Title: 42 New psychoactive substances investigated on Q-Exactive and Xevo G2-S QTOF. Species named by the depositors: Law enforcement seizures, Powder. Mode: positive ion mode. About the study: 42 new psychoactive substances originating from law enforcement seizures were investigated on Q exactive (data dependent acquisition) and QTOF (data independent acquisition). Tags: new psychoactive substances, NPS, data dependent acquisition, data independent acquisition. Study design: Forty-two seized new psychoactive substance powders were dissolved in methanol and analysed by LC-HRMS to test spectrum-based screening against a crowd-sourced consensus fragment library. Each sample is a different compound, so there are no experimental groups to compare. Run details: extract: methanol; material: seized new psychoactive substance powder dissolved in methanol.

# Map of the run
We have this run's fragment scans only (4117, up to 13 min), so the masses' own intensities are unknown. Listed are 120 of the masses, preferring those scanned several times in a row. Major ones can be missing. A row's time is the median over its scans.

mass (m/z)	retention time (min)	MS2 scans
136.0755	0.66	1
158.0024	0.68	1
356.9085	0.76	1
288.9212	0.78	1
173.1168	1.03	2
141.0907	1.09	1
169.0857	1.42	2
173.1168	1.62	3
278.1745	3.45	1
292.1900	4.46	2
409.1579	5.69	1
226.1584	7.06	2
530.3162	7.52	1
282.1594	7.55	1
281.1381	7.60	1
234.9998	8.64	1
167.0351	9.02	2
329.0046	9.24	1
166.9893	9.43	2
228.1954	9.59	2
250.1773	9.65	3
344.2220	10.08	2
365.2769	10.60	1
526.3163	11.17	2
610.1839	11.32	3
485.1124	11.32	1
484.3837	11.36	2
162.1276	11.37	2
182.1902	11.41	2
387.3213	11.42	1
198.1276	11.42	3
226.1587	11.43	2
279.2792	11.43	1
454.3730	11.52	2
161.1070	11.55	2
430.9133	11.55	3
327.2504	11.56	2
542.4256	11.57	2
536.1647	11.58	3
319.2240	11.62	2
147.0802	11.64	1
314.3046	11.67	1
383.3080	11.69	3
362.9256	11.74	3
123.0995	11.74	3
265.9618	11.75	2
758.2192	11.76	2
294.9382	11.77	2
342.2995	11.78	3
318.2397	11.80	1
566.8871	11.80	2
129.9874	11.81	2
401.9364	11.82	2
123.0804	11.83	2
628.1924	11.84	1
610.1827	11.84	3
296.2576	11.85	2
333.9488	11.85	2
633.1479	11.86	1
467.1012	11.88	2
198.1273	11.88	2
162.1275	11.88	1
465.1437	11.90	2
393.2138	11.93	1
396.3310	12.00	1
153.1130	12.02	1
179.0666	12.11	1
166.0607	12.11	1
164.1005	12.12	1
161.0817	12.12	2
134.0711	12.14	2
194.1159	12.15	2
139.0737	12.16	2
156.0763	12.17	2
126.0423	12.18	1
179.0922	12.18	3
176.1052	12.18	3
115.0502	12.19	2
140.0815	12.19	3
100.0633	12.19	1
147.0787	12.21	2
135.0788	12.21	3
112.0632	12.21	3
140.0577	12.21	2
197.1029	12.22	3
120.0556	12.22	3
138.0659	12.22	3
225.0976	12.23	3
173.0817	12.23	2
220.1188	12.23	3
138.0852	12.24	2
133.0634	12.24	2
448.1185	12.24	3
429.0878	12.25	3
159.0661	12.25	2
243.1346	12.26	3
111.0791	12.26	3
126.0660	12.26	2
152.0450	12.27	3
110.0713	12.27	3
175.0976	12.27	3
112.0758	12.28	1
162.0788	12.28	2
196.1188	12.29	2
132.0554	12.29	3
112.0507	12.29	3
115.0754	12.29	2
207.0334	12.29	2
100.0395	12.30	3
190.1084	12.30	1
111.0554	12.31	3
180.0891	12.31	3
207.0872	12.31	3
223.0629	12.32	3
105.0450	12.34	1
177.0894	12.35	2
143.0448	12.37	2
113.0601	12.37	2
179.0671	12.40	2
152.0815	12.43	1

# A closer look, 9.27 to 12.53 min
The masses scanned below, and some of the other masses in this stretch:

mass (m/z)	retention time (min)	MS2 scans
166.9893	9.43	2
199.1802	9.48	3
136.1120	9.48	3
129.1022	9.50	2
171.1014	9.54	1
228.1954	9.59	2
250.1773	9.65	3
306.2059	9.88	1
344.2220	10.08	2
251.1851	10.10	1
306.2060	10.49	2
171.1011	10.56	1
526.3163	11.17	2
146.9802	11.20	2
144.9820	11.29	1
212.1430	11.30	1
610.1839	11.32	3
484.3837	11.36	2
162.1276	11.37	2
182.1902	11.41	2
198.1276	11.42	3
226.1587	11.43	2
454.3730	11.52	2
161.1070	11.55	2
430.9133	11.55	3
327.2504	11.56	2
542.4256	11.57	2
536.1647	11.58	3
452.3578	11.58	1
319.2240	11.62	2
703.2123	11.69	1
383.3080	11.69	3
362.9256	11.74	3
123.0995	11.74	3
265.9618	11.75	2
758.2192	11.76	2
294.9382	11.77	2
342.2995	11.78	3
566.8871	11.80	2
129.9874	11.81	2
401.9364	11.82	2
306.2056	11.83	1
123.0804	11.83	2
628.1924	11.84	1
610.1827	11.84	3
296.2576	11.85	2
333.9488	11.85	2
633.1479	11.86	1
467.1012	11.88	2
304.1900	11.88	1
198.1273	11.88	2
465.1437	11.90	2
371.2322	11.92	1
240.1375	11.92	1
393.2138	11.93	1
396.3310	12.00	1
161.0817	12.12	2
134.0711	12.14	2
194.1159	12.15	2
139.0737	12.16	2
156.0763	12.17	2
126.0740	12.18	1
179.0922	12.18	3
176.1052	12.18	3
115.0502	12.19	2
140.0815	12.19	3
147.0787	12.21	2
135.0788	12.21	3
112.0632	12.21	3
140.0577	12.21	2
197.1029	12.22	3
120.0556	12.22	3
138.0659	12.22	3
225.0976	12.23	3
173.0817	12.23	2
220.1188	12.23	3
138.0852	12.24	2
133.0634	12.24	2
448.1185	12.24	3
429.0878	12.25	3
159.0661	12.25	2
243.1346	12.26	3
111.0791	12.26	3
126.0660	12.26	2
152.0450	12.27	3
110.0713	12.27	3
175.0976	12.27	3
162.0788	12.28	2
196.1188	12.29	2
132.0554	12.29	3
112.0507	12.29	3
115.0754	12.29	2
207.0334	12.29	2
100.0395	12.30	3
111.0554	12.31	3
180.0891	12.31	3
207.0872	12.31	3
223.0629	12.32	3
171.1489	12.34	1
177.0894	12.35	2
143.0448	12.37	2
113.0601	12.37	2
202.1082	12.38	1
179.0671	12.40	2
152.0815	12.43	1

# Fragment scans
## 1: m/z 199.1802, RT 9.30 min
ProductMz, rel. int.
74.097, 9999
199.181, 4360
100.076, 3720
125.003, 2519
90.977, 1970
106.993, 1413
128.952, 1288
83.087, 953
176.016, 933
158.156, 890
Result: Ion C11H23N2O+, likely [M+H]+ of C11H22N2O; structure open. Likely class: Organic carbonic acids and derivatives.
Possible structures for C11H22N2O [M+H]+ (probability):
  3-cyclohexyl-1,1-diethylurea, CCN(CC)C(=O)NC1CCCCC1 (36%)
  not listed (64%)
Assigned peaks:
  m/z 74.097 C4H12N+ (C7H11NO lost)
  m/z 100.076 C5H10NO+ (C6H13N lost)
  m/z 199.181 C11H23N2O+ (precursor)

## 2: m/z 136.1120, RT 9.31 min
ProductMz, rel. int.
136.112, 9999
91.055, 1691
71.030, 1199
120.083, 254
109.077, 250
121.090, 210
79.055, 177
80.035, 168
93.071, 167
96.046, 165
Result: Composition C9H14N+; not identified further.
Assigned peaks:
  m/z 91.055 C7H7+ (C2H7N lost)
  m/z 93.071 C7H9+ (C2H5N lost)
  m/z 121.090 C8H11N+•
  m/z 136.112 C9H14N+ (precursor)

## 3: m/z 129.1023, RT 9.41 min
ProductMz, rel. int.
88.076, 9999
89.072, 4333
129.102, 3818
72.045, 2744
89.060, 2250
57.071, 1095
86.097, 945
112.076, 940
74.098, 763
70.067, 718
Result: Composition C6H13N2O+; not identified further.
Assigned peaks:
  m/z 57.071 C4H9+ (C2H4N2O lost)
  m/z 72.045 C3H6NO+ (C3H7N lost)
  m/z 86.097 C5H12N+ (HNCO lost)
  m/z 88.076 C4H10NO+ (C2H3N lost)
  m/z 89.072 C3H9N2O+ (C3H4 lost)
  m/z 112.076 C6H10NO+ (NH3 lost)
  m/z 129.102 C6H13N2O+ (precursor)

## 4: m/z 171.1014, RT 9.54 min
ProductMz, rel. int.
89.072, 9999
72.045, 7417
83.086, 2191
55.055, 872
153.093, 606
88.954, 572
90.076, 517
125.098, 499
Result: Tentative composition C9H15O3+. This ion alone may not settle the call.

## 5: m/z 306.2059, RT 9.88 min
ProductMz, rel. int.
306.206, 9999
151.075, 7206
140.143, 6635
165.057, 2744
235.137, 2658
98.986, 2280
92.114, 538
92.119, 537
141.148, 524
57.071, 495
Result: Tentatively 1-(3,4-dimethoxyphenyl)-2-pyrrolidin-1-ylhexan-1-one, CCCCC(C(=O)c1ccc(OC)c(OC)c1)N1CCCC1 (C18H27NO3, [M+H]+).
Possible structures for C18H27NO3 [M+H]+ (probability):
  1-(3,4-dimethoxyphenyl)-2-pyrrolidin-1-ylhexan-1-one, CCCCC(C(=O)c1ccc(OC)c(OC)c1)N1CCCC1 (64%)
  COc1ccc(C(=O)C(CC(C)C)N2CCCC2)cc1OC (in silico) (3%)
  not listed (33%)
Assigned peaks:
  m/z 140.143 C9H18N+ (C9H10O3 lost)
  m/z 151.075 C9H11O2+ (C9H17NO lost)
  m/z 306.206 C18H28NO3+ (precursor)

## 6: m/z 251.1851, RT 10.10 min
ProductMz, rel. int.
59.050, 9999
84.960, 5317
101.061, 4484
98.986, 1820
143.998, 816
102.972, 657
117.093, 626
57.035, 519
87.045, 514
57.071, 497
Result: Tentative composition C12H27O5+. The call may need more than this one scan.

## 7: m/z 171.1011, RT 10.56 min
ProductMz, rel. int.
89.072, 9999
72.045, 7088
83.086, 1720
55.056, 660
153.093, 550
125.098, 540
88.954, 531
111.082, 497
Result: Tentative composition C9H15O3+. The call may need more than this one scan.

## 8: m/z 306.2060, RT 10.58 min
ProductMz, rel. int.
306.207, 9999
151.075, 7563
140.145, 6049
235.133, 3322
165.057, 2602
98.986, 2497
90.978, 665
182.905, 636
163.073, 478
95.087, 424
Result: Composition C18H28NO3+; not identified further.

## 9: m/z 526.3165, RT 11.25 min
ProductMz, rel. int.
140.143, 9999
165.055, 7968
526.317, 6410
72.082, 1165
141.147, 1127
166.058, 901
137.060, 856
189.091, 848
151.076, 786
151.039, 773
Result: Fragments with one fitting formula: 140.143 C9H18N+, 72.082 C4H10N+. Formula candidates: C31H44NO6+, score 0.45. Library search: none.

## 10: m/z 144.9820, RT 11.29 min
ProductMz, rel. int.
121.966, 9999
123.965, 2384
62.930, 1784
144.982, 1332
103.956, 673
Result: Likely inorganic or metal-containing ion.

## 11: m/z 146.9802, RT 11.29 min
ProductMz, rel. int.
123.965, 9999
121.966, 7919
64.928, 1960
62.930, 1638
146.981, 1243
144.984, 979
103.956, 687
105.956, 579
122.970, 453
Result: Likely inorganic or metal-containing ion.

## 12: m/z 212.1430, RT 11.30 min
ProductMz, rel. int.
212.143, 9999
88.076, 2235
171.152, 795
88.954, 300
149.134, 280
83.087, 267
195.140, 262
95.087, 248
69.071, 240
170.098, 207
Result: Fragments with one fitting formula: 170.098 C12H12N+, 83.087 C6H11+. No formula scored well. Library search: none.

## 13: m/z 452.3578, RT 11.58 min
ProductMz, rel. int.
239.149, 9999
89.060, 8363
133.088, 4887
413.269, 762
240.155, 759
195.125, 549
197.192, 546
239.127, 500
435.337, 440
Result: Ion C23H50NO7+, likely [M+NH4]+ of C23H46O7; structure open. Likely class: Carboxylic acids and derivatives. A better scan would help confirm this.
Possible structures for C23H46O7 [M+NH4]+ (probability):
  C=CCCCCCCCCCOCCOCCOCCOCCOCCOCCO (7%)
  CCCCCCCCCCCCOCCOCCOCCOCCOCCOC=O (in silico) (7%)
  not listed (86%)
Assigned peaks:
  m/z 89.060 C4H9O2+
  m/z 239.149 C10H23O6+

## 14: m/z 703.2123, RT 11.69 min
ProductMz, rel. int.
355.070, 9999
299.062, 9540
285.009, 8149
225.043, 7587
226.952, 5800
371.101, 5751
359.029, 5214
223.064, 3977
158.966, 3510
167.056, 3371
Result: Likely siloxane background ion.

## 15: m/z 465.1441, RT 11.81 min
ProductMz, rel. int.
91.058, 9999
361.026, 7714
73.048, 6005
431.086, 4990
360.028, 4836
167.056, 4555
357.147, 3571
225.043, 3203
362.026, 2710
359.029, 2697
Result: No formula scored well. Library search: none.

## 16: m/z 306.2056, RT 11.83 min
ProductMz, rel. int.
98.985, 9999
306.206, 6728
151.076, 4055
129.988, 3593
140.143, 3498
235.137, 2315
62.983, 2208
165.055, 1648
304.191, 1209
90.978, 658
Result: Composition C18H28NO3+; not identified further.

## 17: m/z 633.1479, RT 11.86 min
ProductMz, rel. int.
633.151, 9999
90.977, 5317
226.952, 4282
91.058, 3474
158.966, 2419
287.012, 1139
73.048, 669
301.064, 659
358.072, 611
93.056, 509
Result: Fragments with one fitting formula: 93.056 C3H9O3+. No formula scored well. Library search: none.

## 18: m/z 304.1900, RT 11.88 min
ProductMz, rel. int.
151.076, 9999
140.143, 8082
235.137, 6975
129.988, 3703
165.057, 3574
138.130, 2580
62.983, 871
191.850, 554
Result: Formula candidates: C18H26NO3+, score 0.68. The first would be C18H25NO3 as [M+H]+. If C18H26NO3+: assigned ions: 151.076 C9H11O2+, 140.143 C9H18N+. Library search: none.

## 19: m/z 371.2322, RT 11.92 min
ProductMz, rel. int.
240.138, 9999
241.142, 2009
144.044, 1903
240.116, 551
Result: Tentative composition C22H31N2O3+.
Assigned peaks:
  m/z 144.044 C9H6NO+
  m/z 240.138 C16H18NO+ (C6H13NO2 lost)

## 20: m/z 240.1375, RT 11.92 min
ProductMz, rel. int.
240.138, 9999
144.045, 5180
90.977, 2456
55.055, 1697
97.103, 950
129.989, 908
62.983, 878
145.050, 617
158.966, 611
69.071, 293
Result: Tentative composition C16H18NO+.
Possible structures for C16H19NO2 [M+H-H2O]+ (probability):
  BB-22 3-Carboxyindole metabolite, O=C(O)c1cn(CC2CCCCC2)c2ccccc12 (17%)
  not listed (83%)
Assigned peaks:
  m/z 55.055 C4H7+ (C12H11NO lost)
  m/z 144.045 C9H6NO+ (C7H12 lost)
  m/z 240.138 C16H18NO+ (precursor)

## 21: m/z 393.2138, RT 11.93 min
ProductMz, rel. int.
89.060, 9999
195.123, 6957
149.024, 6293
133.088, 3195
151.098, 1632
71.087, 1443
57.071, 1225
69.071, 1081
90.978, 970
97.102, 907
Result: Tentative composition C22H30N2NaO3+. This ion alone may not settle the call.
Assigned peaks:
  m/z 97.102 C7H13+
  m/z 149.024 C8H5O3+

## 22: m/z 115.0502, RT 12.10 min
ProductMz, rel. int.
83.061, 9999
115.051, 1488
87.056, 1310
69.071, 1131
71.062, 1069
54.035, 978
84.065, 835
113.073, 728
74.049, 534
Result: Tentative composition C4H7N2O2+. A better scan would help confirm this.

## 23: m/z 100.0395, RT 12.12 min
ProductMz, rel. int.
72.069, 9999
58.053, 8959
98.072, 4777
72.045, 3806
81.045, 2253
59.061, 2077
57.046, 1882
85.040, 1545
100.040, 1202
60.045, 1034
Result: Tentative composition C4H6NO2+. The call may need more than this one scan. Some main peaks are unassigned, so the spectrum may be mixed.

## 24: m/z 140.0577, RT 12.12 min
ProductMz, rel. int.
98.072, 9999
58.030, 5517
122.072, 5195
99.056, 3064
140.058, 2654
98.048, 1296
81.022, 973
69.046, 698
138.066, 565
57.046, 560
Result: Mass differences fit C2H2O to 98.048. Fragments with one fitting formula: 99.056 C4H7N2O+, 69.046 C3H5N2+, 57.046 C2H5N2+. No formula scored well. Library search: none.

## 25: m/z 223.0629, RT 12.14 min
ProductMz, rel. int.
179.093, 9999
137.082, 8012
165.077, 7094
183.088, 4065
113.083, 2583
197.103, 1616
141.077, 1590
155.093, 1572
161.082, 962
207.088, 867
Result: No formula scored well. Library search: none.

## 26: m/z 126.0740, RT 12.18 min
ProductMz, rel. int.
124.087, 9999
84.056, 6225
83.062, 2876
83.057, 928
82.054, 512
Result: Tentative composition C6H9N2O+. The selected precursor is its M+1 isotope peak.

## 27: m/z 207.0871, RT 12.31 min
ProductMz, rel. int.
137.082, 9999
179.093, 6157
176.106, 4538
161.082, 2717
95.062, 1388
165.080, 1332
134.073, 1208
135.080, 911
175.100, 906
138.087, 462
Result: Composition C9H11N4O2+; not identified further.
Assigned peaks:
  m/z 137.082 C6H9N4+ (C3H2O2 lost)
  m/z 161.082 C8H9N4+ (CH2O2 lost)
  m/z 179.093 C8H11N4O+ (CO lost)

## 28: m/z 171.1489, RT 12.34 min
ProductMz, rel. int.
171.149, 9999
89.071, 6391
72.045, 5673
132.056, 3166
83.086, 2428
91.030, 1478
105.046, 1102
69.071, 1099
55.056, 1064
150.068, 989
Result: Ion C9H19N2O+, likely [M+H]+ of C9H18N2O; structure open.
Assigned peaks:
  m/z 72.045 C3H6NO+ (C6H13N lost)
  m/z 83.086 C6H11+ (C3H8N2O lost)
  m/z 89.071 C3H9N2O+ (C6H10 lost)
  m/z 171.149 C9H19N2O+ (precursor)

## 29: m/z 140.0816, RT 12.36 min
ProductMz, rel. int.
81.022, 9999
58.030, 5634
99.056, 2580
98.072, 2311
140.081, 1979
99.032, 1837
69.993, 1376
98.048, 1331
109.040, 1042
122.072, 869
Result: Ion C6H10N3O+, likely [M+H]+ of C6H9N3O; structure open.
Assigned peaks:
  m/z 58.030 C2H4NO+ (C4H6N2 lost)
  m/z 81.022 C4H3NO+•
  m/z 98.072 C4H8N3+ (C2H2O lost)
  m/z 99.056 C4H7N2O+ (C2H3N lost)
  m/z 109.040 C5H5N2O+ (CH5N lost)
  m/z 122.072 C6H8N3+ (H2O lost)
  m/z 140.081 C6H10N3O+ (precursor)

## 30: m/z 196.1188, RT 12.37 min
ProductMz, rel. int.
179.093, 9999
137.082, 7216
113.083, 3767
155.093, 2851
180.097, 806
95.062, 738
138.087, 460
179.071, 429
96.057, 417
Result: Ion C8H14N5O+, likely [M+H]+ of C8H13N5O; structure open.
Assigned peaks:
  m/z 113.083 C4H9N4+ (C4H5NO lost)
  m/z 137.082 C6H9N4+ (C2H5NO lost)
  m/z 155.093 C6H11N4O+ (C2H3N lost)
  m/z 179.093 C8H11N4O+ (NH3 lost)

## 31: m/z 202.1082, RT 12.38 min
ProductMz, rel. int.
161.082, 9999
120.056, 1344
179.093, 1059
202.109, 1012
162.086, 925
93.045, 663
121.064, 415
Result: Composition C10H12N5+; not identified further.
Assigned peaks:
  m/z 93.045 C5H5N2+ (C5H7N3 lost)
  m/z 120.056 C6H6N3+ (C4H6N2 lost)
  m/z 161.082 C8H9N4+ (C2H3N lost)
  m/z 202.109 C10H12N5+ (precursor)

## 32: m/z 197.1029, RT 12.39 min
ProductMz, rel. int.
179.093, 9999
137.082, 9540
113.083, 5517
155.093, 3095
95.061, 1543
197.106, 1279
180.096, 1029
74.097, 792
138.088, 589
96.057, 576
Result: Ion C8H13N4O2+, likely [M+H]+ of C8H12N4O2; structure open.
Assigned peaks:
  m/z 95.061 C5H7N2+ (C3H6N2O2 lost)
  m/z 113.083 C4H9N4+ (C4H4O2 lost)
  m/z 137.082 C6H9N4+ (C2H4O2 lost)
  m/z 155.093 C6H11N4O+ (C2H2O lost)
  m/z 179.093 C8H11N4O+ (H2O lost)

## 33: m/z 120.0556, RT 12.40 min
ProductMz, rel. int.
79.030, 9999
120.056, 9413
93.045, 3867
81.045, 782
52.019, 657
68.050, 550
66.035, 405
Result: Composition C6H6N3+; not identified further.
Assigned peaks:
  m/z 52.019 C3H2N+ (C3H4N2 lost)
  m/z 66.035 C4H4N+ (C2H2N2 lost)
  m/z 79.030 C4H3N2+ (C2H3N lost)
  m/z 81.045 C4H5N2+ (C2HN lost)
  m/z 93.045 C5H5N2+ (HCN lost)
  m/z 120.056 C6H6N3+ (precursor)

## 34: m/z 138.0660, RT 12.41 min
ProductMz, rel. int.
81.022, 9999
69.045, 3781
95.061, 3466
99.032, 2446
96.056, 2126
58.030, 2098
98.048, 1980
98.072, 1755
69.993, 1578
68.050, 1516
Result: Composition C6H8N3O+; not identified further.
Assigned peaks:
  m/z 58.030 C2H4NO+ (C4H4N2 lost)
  m/z 68.050 C4H6N+ (C2H2N2O lost)
  m/z 69.045 C3H5N2+ (C3H3NO lost)
  m/z 81.022 C4H3NO+•
  m/z 95.061 C5H7N2+ (HNCO lost)
  m/z 96.056 C4H6N3+ (C2H2O lost)

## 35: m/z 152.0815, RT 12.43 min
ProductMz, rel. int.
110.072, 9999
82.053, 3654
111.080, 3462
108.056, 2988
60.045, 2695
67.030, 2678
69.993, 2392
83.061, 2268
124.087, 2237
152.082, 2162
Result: Composition C7H10N3O+; not identified further.
Assigned peaks:
  m/z 60.045 C2H6NO+ (C5H4N2 lost)
  m/z 67.030 C3H3N2+ (C4H7NO lost)
  m/z 83.061 C4H7N2+ (C3H3NO lost)
  m/z 108.056 C5H6N3+ (C2H4O lost)
  m/z 110.072 C5H8N3+ (C2H2O lost)
  m/z 124.087 C6H10N3+ (CO lost)
  m/z 152.082 C7H10N3O+ (precursor)

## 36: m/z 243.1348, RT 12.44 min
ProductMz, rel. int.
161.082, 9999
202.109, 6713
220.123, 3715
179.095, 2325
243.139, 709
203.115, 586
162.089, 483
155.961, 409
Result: Composition C12H15N6+; not identified further. This ion alone may not settle the call.
Assigned peaks:
  m/z 161.082 C8H9N4+ (C4H6N2 lost)
  m/z 202.109 C10H12N5+ (C2H3N lost)

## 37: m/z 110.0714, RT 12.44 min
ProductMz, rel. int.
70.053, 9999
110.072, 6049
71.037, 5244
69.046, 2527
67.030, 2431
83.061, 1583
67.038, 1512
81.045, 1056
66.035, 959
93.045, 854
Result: Ion C5H8N3+, likely [M+H]+ of C5H7N3; structure open.
Assigned peaks:
  m/z 66.035 C4H4N+ (CH4N2 lost)
  m/z 67.030 C3H3N2+ (C2H5N lost)
  m/z 69.046 C3H5N2+ (C2H3N lost)
  m/z 81.045 C4H5N2+ (CH3N lost)
  m/z 83.061 C4H7N2+ (HCN lost)
  m/z 93.045 C5H5N2+ (NH3 lost)
  m/z 110.072 C5H8N3+ (precursor)

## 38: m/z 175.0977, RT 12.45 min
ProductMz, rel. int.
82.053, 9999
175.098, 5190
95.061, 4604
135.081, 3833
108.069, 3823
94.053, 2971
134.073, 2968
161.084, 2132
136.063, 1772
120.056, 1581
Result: Composition C9H11N4+; not identified further. This ion alone may not settle the call.
Assigned peaks:
  m/z 94.053 C5H6N2+•
  m/z 95.061 C5H7N2+ (C4H4N2 lost)
  m/z 108.069 C6H8N2+•
  m/z 120.056 C6H6N3+ (C3H5N lost)
  m/z 175.098 C9H11N4+ (precursor)

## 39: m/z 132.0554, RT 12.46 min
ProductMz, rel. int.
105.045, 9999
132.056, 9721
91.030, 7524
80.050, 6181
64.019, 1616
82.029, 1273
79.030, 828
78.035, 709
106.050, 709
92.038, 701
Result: Composition C7H6N3+; not identified further.
Assigned peaks:
  m/z 64.019 C4H2N+ (C3H4N2 lost)
  m/z 78.035 C5H4N+ (C2H2N2 lost)
  m/z 79.030 C4H3N2+ (C3H3N lost)
  m/z 91.030 C5H3N2+ (C2H3N lost)
  m/z 105.045 C6H5N2+ (HCN lost)
  m/z 132.056 C7H6N3+ (precursor)

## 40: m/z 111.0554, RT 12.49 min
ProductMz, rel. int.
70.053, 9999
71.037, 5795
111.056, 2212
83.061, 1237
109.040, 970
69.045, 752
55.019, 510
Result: Composition C5H7N2O+; not identified further.
Assigned peaks:
  m/z 55.019 C3H3O+ (C2H4N2 lost)
  m/z 69.045 C3H5N2+ (C2H2O lost)
  m/z 83.061 C4H7N2+ (CO lost)
  m/z 111.056 C5H7N2O+ (precursor)

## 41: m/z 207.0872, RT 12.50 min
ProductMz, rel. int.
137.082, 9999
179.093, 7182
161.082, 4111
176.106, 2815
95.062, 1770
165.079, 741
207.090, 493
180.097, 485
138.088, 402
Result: Composition C9H11N4O2+; not identified further.
Assigned peaks:
  m/z 137.082 C6H9N4+ (C3H2O2 lost)
  m/z 161.082 C8H9N4+ (CH2O2 lost)
  m/z 179.093 C8H11N4O+ (CO lost)
  m/z 207.090 C9H11N4O2+ (precursor)

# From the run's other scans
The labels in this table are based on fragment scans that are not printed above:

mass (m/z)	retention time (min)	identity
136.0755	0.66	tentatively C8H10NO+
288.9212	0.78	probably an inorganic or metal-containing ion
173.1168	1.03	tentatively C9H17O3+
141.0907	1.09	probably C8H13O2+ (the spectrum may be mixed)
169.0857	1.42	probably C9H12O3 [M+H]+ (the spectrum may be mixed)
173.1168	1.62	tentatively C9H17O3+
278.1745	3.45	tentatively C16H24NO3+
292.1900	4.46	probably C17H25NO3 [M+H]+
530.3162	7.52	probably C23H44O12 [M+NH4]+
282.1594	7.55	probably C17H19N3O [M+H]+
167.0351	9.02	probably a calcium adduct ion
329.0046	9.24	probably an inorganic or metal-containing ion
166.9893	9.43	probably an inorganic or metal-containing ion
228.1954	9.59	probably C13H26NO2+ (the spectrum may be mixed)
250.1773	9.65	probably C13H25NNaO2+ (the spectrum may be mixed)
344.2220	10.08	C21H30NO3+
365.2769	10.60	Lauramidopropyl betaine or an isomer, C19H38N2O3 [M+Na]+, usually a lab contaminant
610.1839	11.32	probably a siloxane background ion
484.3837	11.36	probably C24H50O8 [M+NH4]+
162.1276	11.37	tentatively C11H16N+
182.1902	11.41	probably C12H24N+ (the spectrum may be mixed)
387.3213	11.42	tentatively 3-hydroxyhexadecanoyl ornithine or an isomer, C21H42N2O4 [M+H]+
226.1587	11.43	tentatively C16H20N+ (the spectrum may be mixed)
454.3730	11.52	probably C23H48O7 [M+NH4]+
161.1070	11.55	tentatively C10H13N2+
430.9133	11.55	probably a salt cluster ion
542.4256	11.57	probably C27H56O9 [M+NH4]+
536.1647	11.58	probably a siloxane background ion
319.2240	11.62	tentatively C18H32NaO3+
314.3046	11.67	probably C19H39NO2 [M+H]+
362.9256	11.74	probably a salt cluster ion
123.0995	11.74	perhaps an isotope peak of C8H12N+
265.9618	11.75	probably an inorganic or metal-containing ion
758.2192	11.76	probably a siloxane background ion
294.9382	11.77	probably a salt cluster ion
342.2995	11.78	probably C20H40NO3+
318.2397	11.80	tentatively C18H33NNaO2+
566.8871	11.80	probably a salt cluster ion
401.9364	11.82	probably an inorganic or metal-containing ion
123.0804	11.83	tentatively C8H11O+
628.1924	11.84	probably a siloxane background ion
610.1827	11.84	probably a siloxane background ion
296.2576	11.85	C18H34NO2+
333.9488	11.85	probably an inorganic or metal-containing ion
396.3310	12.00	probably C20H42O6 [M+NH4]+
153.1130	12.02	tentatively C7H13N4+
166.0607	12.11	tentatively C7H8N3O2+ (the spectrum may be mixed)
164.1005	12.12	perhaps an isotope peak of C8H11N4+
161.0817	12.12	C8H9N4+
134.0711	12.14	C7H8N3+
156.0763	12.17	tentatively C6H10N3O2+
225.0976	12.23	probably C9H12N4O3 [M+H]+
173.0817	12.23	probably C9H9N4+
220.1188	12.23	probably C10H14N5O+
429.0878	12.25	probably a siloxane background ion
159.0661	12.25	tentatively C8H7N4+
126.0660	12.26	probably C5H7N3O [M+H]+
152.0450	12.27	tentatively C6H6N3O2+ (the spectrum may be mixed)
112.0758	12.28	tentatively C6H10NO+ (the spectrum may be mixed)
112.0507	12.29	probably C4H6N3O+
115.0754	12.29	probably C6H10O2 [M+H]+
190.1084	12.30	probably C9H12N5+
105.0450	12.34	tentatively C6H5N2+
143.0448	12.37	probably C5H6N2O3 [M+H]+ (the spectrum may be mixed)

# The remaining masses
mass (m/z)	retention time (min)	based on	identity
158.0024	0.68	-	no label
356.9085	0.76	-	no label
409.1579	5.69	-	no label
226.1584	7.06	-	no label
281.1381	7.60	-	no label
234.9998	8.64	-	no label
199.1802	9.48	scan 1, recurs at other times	probably C11H22N2O [M+H]+ (perhaps background, or a peak's tail)
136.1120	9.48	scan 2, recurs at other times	C9H14N+ (perhaps background, or a peak's tail)
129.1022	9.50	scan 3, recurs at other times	C6H13N2O+ (perhaps background, or a peak's tail)
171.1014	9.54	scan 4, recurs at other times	tentatively C9H15O3+ (perhaps background, or a peak's tail)
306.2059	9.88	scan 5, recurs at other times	tentatively 1-(3,4-dimethoxyphenyl)-2-pyrrolidin-1-ylhexan-1-one, C18H27NO3 [M+H]+ (perhaps background, or a peak's tail)
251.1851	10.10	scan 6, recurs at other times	tentatively C12H27O5+ (perhaps background, or a peak's tail)
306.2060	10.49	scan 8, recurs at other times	probably C18H28NO3+ (perhaps background, or a peak's tail)
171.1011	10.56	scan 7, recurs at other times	tentatively C9H15O3+ (perhaps background, or a peak's tail)
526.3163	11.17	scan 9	no label
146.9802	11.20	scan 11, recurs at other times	probably an inorganic or metal-containing ion (perhaps background, or a peak's tail)
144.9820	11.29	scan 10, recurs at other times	probably an inorganic or metal-containing ion (perhaps background, or a peak's tail)
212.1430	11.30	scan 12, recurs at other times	no label (perhaps background, or a peak's tail)
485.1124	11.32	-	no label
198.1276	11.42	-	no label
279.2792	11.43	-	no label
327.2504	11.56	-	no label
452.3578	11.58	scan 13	probably C23H46O7 [M+NH4]+
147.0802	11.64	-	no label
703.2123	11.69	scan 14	probably a siloxane background ion
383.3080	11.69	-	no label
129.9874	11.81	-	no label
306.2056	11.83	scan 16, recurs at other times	probably C18H28NO3+ (perhaps background, or a peak's tail)
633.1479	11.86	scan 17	no label
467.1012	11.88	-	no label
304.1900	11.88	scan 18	no label
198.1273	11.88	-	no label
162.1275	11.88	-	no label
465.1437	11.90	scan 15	no label
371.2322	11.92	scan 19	tentatively C22H31N2O3+
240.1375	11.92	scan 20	tentatively C16H18NO+
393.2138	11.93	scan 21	tentatively C22H30N2NaO3+
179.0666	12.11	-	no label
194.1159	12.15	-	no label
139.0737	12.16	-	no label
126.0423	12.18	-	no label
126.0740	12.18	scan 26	perhaps an isotope peak of C6H9N2O+
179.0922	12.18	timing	probably [M+H-H2O]+ of the molecule that gives 197.1029 (C8H12N4O2)
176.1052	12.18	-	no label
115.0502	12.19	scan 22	tentatively C4H7N2O2+
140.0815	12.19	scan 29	probably C6H9N3O [M+H]+
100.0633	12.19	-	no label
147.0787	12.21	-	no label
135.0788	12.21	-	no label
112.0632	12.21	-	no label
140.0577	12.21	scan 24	no label
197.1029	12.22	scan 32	probably C8H12N4O2 [M+H]+
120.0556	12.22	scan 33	C6H6N3+
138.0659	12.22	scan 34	C6H8N3O+
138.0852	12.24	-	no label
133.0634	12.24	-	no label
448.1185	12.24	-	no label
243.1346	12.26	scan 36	probably C12H15N6+
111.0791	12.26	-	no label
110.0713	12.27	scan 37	probably C5H7N3 [M+H]+
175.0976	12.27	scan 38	probably C9H11N4+
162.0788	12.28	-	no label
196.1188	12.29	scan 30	probably C8H13N5O [M+H]+
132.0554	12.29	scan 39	C7H6N3+
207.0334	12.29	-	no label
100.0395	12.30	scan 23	tentatively C4H6NO2+ (the spectrum may be mixed)
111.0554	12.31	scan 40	C5H7N2O+
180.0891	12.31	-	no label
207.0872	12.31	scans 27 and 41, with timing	probably [M+H-H2O]+ of the molecule that gives 225.0976 (C9H12N4O3)
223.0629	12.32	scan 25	no label
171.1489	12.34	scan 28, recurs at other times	probably C9H18N2O [M+H]+ (perhaps background, or a peak's tail)
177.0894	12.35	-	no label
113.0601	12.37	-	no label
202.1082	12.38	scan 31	C10H12N5+
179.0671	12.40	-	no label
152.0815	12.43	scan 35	C7H10N3O+

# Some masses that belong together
- At 12.22 min, 2 masses probably come from one molecule, C8H12N4O2: 197.1029 [M+H]+ and 179.0922 [M+H-H2O]+.
- At 12.23 min, 2 masses probably come from one molecule, C9H12N4O3: 225.0976 [M+H]+ and 207.0872 [M+H-H2O]+.